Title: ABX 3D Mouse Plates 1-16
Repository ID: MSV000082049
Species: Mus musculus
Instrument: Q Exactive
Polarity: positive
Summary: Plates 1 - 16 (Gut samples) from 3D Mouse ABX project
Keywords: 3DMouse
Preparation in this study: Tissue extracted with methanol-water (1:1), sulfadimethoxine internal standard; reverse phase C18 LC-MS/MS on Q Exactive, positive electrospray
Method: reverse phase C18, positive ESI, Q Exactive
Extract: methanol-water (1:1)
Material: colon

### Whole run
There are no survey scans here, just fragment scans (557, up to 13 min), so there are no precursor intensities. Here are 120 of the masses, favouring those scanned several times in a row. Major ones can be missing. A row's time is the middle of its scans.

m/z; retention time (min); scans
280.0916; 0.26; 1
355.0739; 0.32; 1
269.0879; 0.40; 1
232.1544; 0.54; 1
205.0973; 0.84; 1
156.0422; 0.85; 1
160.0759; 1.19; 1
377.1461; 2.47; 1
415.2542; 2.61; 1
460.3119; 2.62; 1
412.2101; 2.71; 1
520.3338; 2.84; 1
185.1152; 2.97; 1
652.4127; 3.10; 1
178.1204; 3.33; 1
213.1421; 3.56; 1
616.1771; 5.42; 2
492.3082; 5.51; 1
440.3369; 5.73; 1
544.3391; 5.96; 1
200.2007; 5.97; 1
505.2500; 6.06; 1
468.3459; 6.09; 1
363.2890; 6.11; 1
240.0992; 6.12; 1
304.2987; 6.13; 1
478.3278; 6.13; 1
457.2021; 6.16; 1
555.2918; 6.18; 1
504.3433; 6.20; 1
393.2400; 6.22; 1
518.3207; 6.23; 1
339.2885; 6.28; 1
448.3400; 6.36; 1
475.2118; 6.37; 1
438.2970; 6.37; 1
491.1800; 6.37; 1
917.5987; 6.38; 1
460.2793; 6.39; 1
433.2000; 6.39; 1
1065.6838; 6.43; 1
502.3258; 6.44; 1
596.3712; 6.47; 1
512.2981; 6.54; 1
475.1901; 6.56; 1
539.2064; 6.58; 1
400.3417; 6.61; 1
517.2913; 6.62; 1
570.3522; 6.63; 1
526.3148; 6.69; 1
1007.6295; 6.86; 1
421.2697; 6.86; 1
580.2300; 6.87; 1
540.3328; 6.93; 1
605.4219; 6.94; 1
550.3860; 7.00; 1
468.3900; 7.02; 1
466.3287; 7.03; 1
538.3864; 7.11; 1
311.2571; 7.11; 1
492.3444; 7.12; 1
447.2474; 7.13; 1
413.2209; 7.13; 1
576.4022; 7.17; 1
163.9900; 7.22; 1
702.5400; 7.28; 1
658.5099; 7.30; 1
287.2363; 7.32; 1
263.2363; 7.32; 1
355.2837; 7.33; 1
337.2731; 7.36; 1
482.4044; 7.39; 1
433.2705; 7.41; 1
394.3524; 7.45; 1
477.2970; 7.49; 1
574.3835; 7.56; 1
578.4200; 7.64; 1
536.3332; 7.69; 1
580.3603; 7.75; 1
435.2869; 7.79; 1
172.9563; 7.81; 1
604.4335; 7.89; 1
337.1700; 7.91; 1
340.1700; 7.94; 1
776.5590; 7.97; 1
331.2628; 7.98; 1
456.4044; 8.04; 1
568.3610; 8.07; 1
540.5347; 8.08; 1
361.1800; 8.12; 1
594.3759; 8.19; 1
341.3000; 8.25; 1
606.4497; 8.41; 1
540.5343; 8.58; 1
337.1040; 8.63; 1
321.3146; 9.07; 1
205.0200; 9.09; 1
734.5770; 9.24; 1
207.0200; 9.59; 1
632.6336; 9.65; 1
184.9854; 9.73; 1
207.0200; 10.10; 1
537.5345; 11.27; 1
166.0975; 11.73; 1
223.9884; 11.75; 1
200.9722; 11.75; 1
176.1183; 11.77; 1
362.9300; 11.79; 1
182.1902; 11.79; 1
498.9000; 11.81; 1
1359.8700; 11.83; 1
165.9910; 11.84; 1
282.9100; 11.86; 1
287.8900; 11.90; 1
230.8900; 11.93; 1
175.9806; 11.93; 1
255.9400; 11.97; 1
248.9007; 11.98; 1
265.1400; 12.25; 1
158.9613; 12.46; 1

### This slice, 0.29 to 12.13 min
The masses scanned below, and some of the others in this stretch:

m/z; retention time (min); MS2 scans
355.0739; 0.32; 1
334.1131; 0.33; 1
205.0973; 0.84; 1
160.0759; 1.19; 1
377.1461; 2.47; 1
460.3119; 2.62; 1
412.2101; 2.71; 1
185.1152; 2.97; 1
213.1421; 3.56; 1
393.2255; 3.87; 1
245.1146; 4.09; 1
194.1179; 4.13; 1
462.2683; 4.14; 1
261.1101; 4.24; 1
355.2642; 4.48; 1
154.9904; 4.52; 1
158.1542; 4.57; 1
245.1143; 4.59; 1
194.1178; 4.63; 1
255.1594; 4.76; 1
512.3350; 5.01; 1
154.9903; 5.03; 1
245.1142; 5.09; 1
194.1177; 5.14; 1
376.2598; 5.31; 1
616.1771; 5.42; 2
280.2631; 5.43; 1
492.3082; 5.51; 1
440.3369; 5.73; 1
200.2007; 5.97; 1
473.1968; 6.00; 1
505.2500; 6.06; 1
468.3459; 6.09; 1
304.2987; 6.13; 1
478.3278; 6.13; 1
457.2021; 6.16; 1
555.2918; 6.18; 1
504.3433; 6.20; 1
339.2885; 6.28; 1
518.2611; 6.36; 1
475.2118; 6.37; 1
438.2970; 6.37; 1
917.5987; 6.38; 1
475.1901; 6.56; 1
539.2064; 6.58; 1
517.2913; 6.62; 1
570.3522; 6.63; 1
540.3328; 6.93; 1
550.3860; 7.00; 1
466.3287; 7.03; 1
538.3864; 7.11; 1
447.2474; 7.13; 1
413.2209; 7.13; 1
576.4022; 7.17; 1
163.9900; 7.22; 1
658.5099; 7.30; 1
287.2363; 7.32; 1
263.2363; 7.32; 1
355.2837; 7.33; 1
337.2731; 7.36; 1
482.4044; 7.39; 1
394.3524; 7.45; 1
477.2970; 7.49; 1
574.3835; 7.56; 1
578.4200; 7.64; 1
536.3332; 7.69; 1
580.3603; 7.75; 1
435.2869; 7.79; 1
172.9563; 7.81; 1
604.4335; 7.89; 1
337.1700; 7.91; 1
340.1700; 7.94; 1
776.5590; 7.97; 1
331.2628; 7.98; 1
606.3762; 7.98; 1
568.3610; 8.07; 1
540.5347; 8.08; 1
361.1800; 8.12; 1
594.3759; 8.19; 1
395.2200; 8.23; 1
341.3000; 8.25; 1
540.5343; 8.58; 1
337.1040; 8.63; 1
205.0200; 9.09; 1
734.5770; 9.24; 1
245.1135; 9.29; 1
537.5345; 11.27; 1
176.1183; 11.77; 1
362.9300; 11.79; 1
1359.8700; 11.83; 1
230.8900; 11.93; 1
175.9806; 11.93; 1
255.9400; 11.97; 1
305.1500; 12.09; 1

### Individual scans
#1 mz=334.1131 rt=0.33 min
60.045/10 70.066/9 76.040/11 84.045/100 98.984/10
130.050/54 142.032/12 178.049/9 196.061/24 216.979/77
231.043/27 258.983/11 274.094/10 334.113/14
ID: Precursor loses C2H4O2 to 274.094. Low-mass fragments fit 130.050 C5H8NO3+, 84.045 C4H6NO+, 76.040 C2H6NO2+, 70.066 C4H8N+, 60.045 C2H6NO+.

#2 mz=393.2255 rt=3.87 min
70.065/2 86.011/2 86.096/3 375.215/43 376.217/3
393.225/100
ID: Likely 6-keto-PGF1a, CCCCCC(O)C=CC1C(O)CC(O)C1CC(=O)CCCCC(=O)O (C20H34O6, [M+Na]+). (p = 0.70).
Ranked candidates for C20H34O6 [M+Na]+: 6-keto-PGF1a, CCCCCC(O)C=CC1C(O)CC(O)C1CC(=O)CCCCC(=O)O, p=0.70 | grayanotoxin III, CC1(O)CC23CC(O)C4(O)C(CC(O)C4(C)C)C(C)(O)C2CCC1C3O, p=0.05 | CC1(O)CC23CC1CCC2C(C)(O)C1CC(O)C(C)(C)C1(O)C(O)C3O, p=0.04 | Kalmanol, CC1(O)CC2(O)CC(O)C3(O)C(CC(O)C3(C)C)C(C)(O)C3CCC1C32, p=0.03 | something else, p=0.18
Fragment ions: 393.225 C20H34NaO6+ (precursor) | 375.215 C20H32NaO5+ (loss of H2O)

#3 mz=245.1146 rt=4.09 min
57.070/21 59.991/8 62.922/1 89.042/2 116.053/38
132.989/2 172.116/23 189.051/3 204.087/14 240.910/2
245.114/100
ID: Best ion formula, uncertain: C11H21N2S2+. (p = 0.84).
Fragment ions: 245.114 C11H21N2S2+ (precursor) | 204.087 C9H18NS2+ (loss of C2H3N) | 189.051 C7H13N2S2+ (loss of C4H8) | 172.116 C9H18NS+ (loss of C2H3NS) | 132.989 C3H5N2S2+ | 116.053 C5H10NS+ | 89.042 C4H9S+ | 59.991 CH2NS+ | 57.070 C4H9+

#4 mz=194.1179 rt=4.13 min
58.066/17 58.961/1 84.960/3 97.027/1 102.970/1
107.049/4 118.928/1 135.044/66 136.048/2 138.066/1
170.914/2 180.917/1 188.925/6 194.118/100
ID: Composition C11H16NO2+; not identified further. This scan alone may not settle the call. (p = 0.92).
Ranked candidates for C11H16NO2 [M]+: (4-carboxyphenyl)methyl-trimethylazanium, C[N+](C)(C)Cc1ccc(C(=O)O)cc1, p=0.42 | (3-carboxyphenyl)methyl-trimethylazanium, C[N+](C)(C)Cc1cccc(C(=O)O)c1, p=0.04 | something else, p=0.54
Fragment ions: 194.118 C11H16NO2+ (precursor) | 135.044 C8H7O2+ (loss of C3H9N) | 107.049 C7H7O+ (loss of C4H9NO) | 58.066 C3H8N+

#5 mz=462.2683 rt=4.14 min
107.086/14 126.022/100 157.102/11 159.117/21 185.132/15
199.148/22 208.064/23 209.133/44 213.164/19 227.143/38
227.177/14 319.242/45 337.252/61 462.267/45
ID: Best ion formula, uncertain: C26H40NO4S+. (p = 0.64).
Fragment ions: 462.267 C26H40NO4S+ (precursor) | 337.252 C24H33O+ | 319.242 C24H31+ | 227.143 C16H19O+ | 213.164 C16H21+ | 209.133 C16H17+ | 208.064 C7H14NO4S+ | 199.148 C15H19+ | 185.132 C14H17+ | 159.117 C12H15+ | 157.102 C12H13+ | 126.022 C2H8NO3S+ | 107.086 C8H11+

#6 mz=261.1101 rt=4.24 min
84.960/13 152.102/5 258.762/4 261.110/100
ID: Best ion formula, uncertain: C13H18NaO4+. This scan alone may not settle the call.

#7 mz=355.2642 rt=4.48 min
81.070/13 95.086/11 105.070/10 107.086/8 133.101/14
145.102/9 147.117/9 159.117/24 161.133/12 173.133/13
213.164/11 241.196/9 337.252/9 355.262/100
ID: Low-mass fragments fit 173.133 C13H17+, 161.133 C12H17+, 159.117 C12H15+, 147.117 C11H15+, 133.101 C10H13+, 107.086 C8H11+, 105.070 C8H9+, 95.086 C7H11+, 81.070 C6H9+.

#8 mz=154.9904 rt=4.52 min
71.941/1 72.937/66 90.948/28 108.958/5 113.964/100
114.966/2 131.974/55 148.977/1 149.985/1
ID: Reads as inorganic or metal-containing ion. (p = 0.80)

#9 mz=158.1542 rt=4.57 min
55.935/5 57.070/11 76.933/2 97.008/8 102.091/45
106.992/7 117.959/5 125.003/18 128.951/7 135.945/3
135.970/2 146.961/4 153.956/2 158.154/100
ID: Likely formula C9H19NO ([M+H]+, ion C9H20NO+). (p = 0.88).
Ranked candidates for C9H19NO [M+H]+: 3-methyl-N-(2-methylpropyl)butanamide, CC(C)CNC(=O)CC(C)C, p=0.06 | N-(2-methylpropyl)pentanamide, CCCCC(=O)NCC(C)C, p=0.06 | N,N-dibutylformamide, CCCCN(C=O)CCCC, p=0.05 | something else, p=0.83
Fragment ions: 158.154 C9H20NO+ (precursor) | 102.091 C5H12NO+ (loss of C4H8) | 57.070 C4H9+

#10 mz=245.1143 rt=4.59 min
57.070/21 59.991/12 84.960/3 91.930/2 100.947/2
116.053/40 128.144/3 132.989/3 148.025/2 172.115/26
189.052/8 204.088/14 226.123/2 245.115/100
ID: Best ion formula, uncertain: C11H21N2S2+. (p = 0.84).
Fragment ions: 245.115 C11H21N2S2+ (precursor) | 204.088 C9H18NS2+ (loss of C2H3N) | 189.052 C7H13N2S2+ (loss of C4H8) | 172.115 C9H18NS+ (loss of C2H3NS) | 148.025 C5H10NS2+ (loss of C6H11N) | 132.989 C3H5N2S2+ | 128.144 C8H18N+ | 116.053 C5H10NS+ | 59.991 CH2NS+ | 57.070 C4H9+

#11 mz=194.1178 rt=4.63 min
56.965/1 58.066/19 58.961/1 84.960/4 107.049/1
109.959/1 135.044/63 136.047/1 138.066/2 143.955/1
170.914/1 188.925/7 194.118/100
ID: [M]+ of C11H16NO2; best candidate, uncertain: (4-carboxyphenyl)methyl-trimethylazanium, C[N+](C)(C)Cc1ccc(C(=O)O)cc1. (p = 0.56).
Ranked candidates for C11H16NO2 [M]+: (4-carboxyphenyl)methyl-trimethylazanium, C[N+](C)(C)Cc1ccc(C(=O)O)cc1, p=0.56 | (3-carboxyphenyl)methyl-trimethylazanium, C[N+](C)(C)Cc1cccc(C(=O)O)c1, p=0.06 | something else, p=0.38
Fragment ions: 194.118 C11H16NO2+ (precursor) | 135.044 C8H7O2+ (loss of C3H9N) | 58.066 C3H8N+

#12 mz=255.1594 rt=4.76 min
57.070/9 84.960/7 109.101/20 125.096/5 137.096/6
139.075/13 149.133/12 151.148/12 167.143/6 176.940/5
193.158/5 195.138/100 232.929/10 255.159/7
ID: Likely formula C14H22O4 ([M+H]+, ion C14H23O4+). (p = 0.90).
Fragment ions: 255.159 C14H23O4+ (precursor) | 195.138 C12H19O2+ (loss of C2H4O2) | 193.158 C13H21O+ (loss of CH2O3) | 167.143 C11H19O+ (loss of C3H4O3) | 151.148 C11H19+ | 149.133 C11H17+ | 139.075 C8H11O2+ | 137.096 C9H13O+ | 125.096 C8H13O+ | 109.101 C8H13+ | 57.070 C4H9+

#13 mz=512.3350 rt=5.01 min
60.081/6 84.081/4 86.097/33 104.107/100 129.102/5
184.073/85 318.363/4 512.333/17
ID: Tentatively the lipid LPC 16:0;O (C24H50NO8P, [M+H]+). (p = 0.98).
Fragment ions: 512.333 C24H51NO8P+ (precursor) | 184.073 C5H15NO4P+ | 104.107 C5H14NO+ | 86.097 C5H12N+ | 84.081 C5H10N+ | 60.081 C3H10N+

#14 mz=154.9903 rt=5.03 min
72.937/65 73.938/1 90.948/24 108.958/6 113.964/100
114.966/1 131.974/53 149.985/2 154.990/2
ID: Reads as inorganic or metal-containing ion. (p = 0.80)

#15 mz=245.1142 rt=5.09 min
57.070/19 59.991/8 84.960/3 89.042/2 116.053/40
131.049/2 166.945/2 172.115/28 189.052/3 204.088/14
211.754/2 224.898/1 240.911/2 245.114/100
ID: Best ion formula, uncertain: C11H21N2S2+. This scan alone may not settle the call. (p = 0.81).
Fragment ions: 245.114 C11H21N2S2+ (precursor) | 204.088 C9H18NS2+ (loss of C2H3N) | 189.052 C7H13N2S2+ (loss of C4H8) | 172.115 C9H18NS+ (loss of C2H3NS) | 116.053 C5H10NS+ | 89.042 C4H9S+ | 59.991 CH2NS+ | 57.070 C4H9+

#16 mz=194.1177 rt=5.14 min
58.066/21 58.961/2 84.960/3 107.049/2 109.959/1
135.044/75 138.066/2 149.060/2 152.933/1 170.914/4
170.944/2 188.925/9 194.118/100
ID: [M]+ of C11H16NO2; best candidate, uncertain: (4-carboxyphenyl)methyl-trimethylazanium, C[N+](C)(C)Cc1ccc(C(=O)O)cc1. (p = 0.56).
Ranked candidates for C11H16NO2 [M]+: (4-carboxyphenyl)methyl-trimethylazanium, C[N+](C)(C)Cc1ccc(C(=O)O)cc1, p=0.56 | (3-carboxyphenyl)methyl-trimethylazanium, C[N+](C)(C)Cc1cccc(C(=O)O)c1, p=0.06 | something else, p=0.38
Fragment ions: 194.118 C11H16NO2+ (precursor) | 135.044 C8H7O2+ (loss of C3H9N) | 58.066 C3H8N+

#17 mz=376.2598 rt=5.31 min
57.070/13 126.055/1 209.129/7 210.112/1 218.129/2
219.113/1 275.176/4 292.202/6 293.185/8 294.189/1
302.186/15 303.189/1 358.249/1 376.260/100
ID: Likely CC(C)(C)C(=O)Nc1cc(NC(=O)C(C)(C)C)cc(NC(=O)C(C)(C)C)c1 (C21H33N3O3, [M+H]+). (p = 0.76). Class: Benzene and substituted derivatives.
Ranked candidates for C21H33N3O3 [M+H]+: CC(C)(C)C(=O)Nc1cc(NC(=O)C(C)(C)C)cc(NC(=O)C(C)(C)C)c1, p=0.76 | something else, p=0.24
Fragment ions: 376.260 C21H34N3O3+ (precursor) | 358.249 C21H32N3O2+ (loss of H2O) | 302.186 C17H24N3O2+ (loss of C4H10O) | 293.185 C16H25N2O3+ (loss of C5H9N) | 292.202 C16H26N3O2+ (loss of C5H8O) | 275.176 C16H23N2O2+ | 219.113 C12H15N2O2+ | 218.129 C12H16N3O+ | 210.112 C11H16NO3+ | 209.129 C11H17N2O2+ | 126.055 C6H8NO2+ | 57.070 C4H9+

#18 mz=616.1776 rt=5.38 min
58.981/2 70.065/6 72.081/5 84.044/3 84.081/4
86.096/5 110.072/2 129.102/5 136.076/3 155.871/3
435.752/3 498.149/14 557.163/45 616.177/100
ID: Low-mass fragments fit 86.096 C5H12N+, 84.081 C5H10N+, 84.044 C4H6NO+, 72.081 C4H10N+, 70.065 C4H8N+.

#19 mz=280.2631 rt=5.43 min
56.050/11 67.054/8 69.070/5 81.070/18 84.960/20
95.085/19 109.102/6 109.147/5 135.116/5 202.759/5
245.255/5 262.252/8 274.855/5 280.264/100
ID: Likely formula C18H33NO ([M+H]+, ion C18H34NO+). (p = 0.85).
Fragment ions: 280.264 C18H34NO+ (precursor) | 262.252 C18H32N+ (loss of H2O) | 135.116 C10H15+ | 109.102 C8H13+ | 95.085 C7H11+ | 81.070 C6H9+ | 69.070 C5H9+ | 67.054 C5H7+ | 56.050 C3H6N+

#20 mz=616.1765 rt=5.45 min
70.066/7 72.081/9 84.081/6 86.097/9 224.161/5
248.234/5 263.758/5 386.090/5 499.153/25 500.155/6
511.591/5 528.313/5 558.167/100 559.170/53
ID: Low-mass fragments fit 86.097 C5H12N+, 84.081 C5H10N+, 72.081 C4H10N+, 70.066 C4H8N+.

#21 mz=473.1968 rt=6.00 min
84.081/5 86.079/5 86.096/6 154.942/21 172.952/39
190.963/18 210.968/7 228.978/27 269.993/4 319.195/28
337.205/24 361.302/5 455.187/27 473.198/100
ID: Precursor loses H2O to 455.187. Low-mass fragments fit 86.096 C5H12N+, 84.081 C5H10N+.

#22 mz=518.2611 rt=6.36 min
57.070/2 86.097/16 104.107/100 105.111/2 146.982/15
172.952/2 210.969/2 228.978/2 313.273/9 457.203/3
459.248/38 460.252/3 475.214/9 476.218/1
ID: Low-mass fragments fit 104.107 C5H14NO+, 86.097 C5H12N+.

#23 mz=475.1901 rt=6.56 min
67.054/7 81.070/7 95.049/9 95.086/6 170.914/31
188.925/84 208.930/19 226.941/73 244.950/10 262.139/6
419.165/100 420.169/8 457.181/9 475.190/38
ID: Low-mass fragments fit 95.086 C7H11+, 81.070 C6H9+, 67.054 C5H7+.

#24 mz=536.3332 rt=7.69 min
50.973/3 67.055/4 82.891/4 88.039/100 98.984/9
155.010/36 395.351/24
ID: Formula candidates: C26H51NO8P+, score 0.43. Low-mass fragments fit 88.039 C3H6NO2+.

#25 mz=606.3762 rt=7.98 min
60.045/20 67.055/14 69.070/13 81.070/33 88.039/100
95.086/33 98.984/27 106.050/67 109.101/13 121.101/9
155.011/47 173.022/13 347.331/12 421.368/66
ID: Likely the lipid LPS 24:2 (C30H56NO9P, [M+H]+). (p = 0.71).
Fragment ions: 421.368 C27H49O3+ | 347.331 C24H43O+ | 173.022 C3H10O6P+ | 155.011 C3H8O5P+ | 121.101 C9H13+ | 109.101 C8H13+ | 106.050 C3H8NO3+ | 98.984 H4O4P+ | 95.086 C7H11+ | 88.039 C3H6NO2+ | 81.070 C6H9+ | 69.070 C5H9+ | 67.055 C5H7+ | 60.045 C2H6NO+

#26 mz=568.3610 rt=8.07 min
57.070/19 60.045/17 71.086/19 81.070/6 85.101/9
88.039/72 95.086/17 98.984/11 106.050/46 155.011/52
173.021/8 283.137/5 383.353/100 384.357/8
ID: Likely the lipid LPS 21:0 (C27H54NO9P, [M+H]+). (p = 0.71).
Fragment ions: 383.353 C24H47O3+ | 173.021 C3H10O6P+ | 155.011 C3H8O5P+ | 106.050 C3H8NO3+ | 98.984 H4O4P+ | 95.086 C7H11+ | 88.039 C3H6NO2+ | 85.101 C6H13+ | 81.070 C6H9+ | 71.086 C5H11+ | 60.045 C2H6NO+ | 57.070 C4H9+

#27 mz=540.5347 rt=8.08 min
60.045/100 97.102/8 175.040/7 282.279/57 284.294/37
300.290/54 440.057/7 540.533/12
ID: Best ion formula, uncertain: C34H70NO3+. (p = 0.74).
Fragment ions: 540.533 C34H70NO3+ (precursor) | 300.290 C18H38NO2+ | 284.294 C18H38NO+ | 282.279 C18H36NO+ | 97.102 C7H13+ | 60.045 C2H6NO+

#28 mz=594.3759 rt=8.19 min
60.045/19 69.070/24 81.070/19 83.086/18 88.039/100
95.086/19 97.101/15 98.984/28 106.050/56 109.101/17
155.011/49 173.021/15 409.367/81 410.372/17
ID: Likely formula C29H56NO9P ([M+H]+, ion C29H57NO9P+). (p = 0.99). Class: Glycerophospholipids.
Fragment ions: 409.367 C26H49O3+ | 173.021 C3H10O6P+ | 155.011 C3H8O5P+ | 109.101 C8H13+ | 106.050 C3H8NO3+ | 98.984 H4O4P+ | 97.101 C7H13+ | 95.086 C7H11+ | 88.039 C3H6NO2+ | 83.086 C6H11+ | 81.070 C6H9+ | 69.070 C5H9+ | 60.045 C2H6NO+

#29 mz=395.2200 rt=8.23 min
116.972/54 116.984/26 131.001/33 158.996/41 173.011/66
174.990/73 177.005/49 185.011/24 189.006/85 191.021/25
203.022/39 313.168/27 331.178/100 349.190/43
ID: Not annotated.

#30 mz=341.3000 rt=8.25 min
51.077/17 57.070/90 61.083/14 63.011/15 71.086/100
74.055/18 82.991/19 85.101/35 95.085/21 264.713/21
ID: Formula candidates: C20H41N2S+, score 0.09. Low-mass fragments fit 95.085 C7H11+, 85.101 C6H13+, 71.086 C5H11+, 57.070 C4H9+.

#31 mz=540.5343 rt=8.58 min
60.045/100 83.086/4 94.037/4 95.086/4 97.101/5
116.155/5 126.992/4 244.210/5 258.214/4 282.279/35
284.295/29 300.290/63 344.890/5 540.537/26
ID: Best ion formula, uncertain: C34H70NO3+. (p = 0.74).
Fragment ions: 540.537 C34H70NO3+ (precursor) | 300.290 C18H38NO2+ | 284.295 C18H38NO+ | 282.279 C18H36NO+ | 97.101 C7H13+ | 95.086 C7H11+ | 83.086 C6H11+ | 60.045 C2H6NO+

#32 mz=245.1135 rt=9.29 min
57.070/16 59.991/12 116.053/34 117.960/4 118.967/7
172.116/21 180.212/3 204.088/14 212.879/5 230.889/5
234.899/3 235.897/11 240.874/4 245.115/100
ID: Best ion formula, uncertain: C11H21N2S2+. (p = 0.84).
Fragment ions: 245.115 C11H21N2S2+ (precursor) | 204.088 C9H18NS2+ (loss of C2H3N) | 172.116 C9H18NS+ (loss of C2H3NS) | 116.053 C5H10NS+ | 59.991 CH2NS+ | 57.070 C4H9+

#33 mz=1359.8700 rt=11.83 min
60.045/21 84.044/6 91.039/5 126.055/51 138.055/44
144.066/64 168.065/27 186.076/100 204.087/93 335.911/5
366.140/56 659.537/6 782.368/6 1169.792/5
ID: Low-mass fragments fit 144.066 C6H10NO3+, 91.039 C3H7O3+, 84.044 C4H6NO+, 60.045 C2H6NO+.

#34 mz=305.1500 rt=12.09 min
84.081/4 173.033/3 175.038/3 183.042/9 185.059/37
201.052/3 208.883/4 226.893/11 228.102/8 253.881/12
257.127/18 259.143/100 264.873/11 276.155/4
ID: Best ion formula, uncertain: C16H21N2O4+. This spectrum alone may not be enough to confirm it. (p = 0.57).
Fragment ions: 259.143 C15H19N2O2+ (loss of CH2O2) | 228.102 C14H14NO2+ (loss of C2H7NO2) | 185.059 C12H9O2+

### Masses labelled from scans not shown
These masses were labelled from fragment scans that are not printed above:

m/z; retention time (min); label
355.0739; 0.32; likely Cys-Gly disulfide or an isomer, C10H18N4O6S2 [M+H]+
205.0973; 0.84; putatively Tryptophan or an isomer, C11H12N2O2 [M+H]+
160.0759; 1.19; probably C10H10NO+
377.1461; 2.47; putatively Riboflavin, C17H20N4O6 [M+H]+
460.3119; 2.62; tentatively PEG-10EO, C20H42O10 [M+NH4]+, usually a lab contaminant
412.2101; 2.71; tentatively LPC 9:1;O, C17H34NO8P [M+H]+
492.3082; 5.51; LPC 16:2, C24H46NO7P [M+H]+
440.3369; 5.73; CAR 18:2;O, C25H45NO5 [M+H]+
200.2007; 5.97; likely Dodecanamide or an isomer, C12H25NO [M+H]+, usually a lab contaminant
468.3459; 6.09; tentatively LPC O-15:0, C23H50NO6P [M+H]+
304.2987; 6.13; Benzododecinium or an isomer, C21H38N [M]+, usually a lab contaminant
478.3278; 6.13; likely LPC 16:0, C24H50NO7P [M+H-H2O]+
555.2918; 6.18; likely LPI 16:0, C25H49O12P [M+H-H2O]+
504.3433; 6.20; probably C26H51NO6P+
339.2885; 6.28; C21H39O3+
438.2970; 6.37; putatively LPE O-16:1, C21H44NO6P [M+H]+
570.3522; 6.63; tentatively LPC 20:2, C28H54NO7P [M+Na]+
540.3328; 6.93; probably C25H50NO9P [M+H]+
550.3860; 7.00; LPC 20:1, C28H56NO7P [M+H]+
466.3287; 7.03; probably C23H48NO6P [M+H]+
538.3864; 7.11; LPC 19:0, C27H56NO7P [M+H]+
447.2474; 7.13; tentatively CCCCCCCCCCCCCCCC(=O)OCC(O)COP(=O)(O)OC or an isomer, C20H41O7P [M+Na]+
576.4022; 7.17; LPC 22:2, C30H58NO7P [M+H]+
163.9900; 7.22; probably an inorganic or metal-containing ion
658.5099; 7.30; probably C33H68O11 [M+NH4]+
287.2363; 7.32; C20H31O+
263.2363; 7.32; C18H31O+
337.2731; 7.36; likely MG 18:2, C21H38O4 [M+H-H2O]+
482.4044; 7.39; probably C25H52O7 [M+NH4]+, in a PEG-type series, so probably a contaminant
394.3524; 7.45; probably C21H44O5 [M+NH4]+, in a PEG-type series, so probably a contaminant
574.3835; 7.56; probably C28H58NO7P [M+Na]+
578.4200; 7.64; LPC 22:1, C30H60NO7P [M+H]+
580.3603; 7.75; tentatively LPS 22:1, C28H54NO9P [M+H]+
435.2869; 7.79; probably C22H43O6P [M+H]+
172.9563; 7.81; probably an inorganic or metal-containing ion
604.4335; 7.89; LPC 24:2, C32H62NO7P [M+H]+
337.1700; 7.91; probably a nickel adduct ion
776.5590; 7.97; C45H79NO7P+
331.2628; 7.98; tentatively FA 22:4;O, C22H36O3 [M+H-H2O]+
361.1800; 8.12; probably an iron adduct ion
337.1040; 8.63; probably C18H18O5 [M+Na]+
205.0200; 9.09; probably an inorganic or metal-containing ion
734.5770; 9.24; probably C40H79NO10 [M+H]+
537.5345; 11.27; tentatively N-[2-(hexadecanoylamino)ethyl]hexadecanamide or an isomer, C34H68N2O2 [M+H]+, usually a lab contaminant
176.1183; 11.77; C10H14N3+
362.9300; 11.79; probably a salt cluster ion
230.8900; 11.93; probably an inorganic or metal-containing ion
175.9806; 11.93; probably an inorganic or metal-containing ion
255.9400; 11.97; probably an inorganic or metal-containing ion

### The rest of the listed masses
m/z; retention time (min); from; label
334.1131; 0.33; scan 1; unknown
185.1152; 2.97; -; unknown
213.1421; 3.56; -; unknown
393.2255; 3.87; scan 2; likely 6-keto-PGF1a, C20H34O6 [M+Na]+
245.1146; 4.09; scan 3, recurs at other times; tentatively C11H21N2S2+ (perhaps background, or a peak's tail)
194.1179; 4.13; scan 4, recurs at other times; probably C11H16NO2+ (perhaps background, or a peak's tail)
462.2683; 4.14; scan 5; tentatively C26H40NO4S+
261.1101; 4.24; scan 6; tentatively C13H18NaO4+
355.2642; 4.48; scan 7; unknown
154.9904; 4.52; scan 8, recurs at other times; probably an inorganic or metal-containing ion (perhaps background, or a peak's tail)
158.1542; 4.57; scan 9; probably C9H19NO [M+H]+
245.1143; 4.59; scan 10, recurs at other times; tentatively C11H21N2S2+ (perhaps background, or a peak's tail)
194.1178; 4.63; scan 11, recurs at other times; tentatively (4-carboxyphenyl)methyl-trimethylazanium, C11H16NO2 [M]+, usually a lab contaminant (perhaps background, or a peak's tail)
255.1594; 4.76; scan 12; probably C14H22O4 [M+H]+
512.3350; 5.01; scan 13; tentatively LPC 16:0;O, C24H50NO8P [M+H]+
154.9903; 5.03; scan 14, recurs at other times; probably an inorganic or metal-containing ion (perhaps background, or a peak's tail)
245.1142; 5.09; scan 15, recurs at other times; tentatively C11H21N2S2+ (perhaps background, or a peak's tail)
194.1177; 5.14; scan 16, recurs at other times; tentatively (4-carboxyphenyl)methyl-trimethylazanium, C11H16NO2 [M]+, usually a lab contaminant (perhaps background, or a peak's tail)
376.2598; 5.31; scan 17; likely CC(C)(C)C(=O)Nc1cc(NC(=O)C(C)(C)C)cc(NC(=O)C(C)(C)C)c1, C21H33N3O3 [M+H]+, usually a lab contaminant
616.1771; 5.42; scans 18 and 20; unknown
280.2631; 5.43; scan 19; probably C18H33NO [M+H]+
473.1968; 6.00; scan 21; unknown
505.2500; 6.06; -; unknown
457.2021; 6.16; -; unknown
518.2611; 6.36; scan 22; unknown
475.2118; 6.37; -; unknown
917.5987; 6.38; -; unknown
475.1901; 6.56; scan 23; unknown
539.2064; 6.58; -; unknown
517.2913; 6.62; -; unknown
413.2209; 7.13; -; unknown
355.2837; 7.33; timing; probably [M+H]+ of the molecule that gives 337.2731 (likely MG 18:2)
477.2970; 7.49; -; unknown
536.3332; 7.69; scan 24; unknown
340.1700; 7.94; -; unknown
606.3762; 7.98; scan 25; likely LPS 24:2, C30H56NO9P [M+H]+
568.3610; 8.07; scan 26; likely LPS 21:0, C27H54NO9P [M+H]+
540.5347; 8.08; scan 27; tentatively C34H70NO3+
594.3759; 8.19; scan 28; probably C29H56NO9P [M+H]+
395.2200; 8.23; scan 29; unknown
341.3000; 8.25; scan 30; unknown
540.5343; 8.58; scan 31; tentatively C34H70NO3+
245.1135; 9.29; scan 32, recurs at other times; tentatively C11H21N2S2+ (perhaps background, or a peak's tail)
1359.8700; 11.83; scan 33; unknown
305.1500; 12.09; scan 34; tentatively C16H21N2O4+

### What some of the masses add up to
- At 7.36 min, 2 masses probably come from one molecule, likely MG 18:2 (C21H38O4): 337.2731 [M+H-H2O]+ and 355.2837 [M+H]+.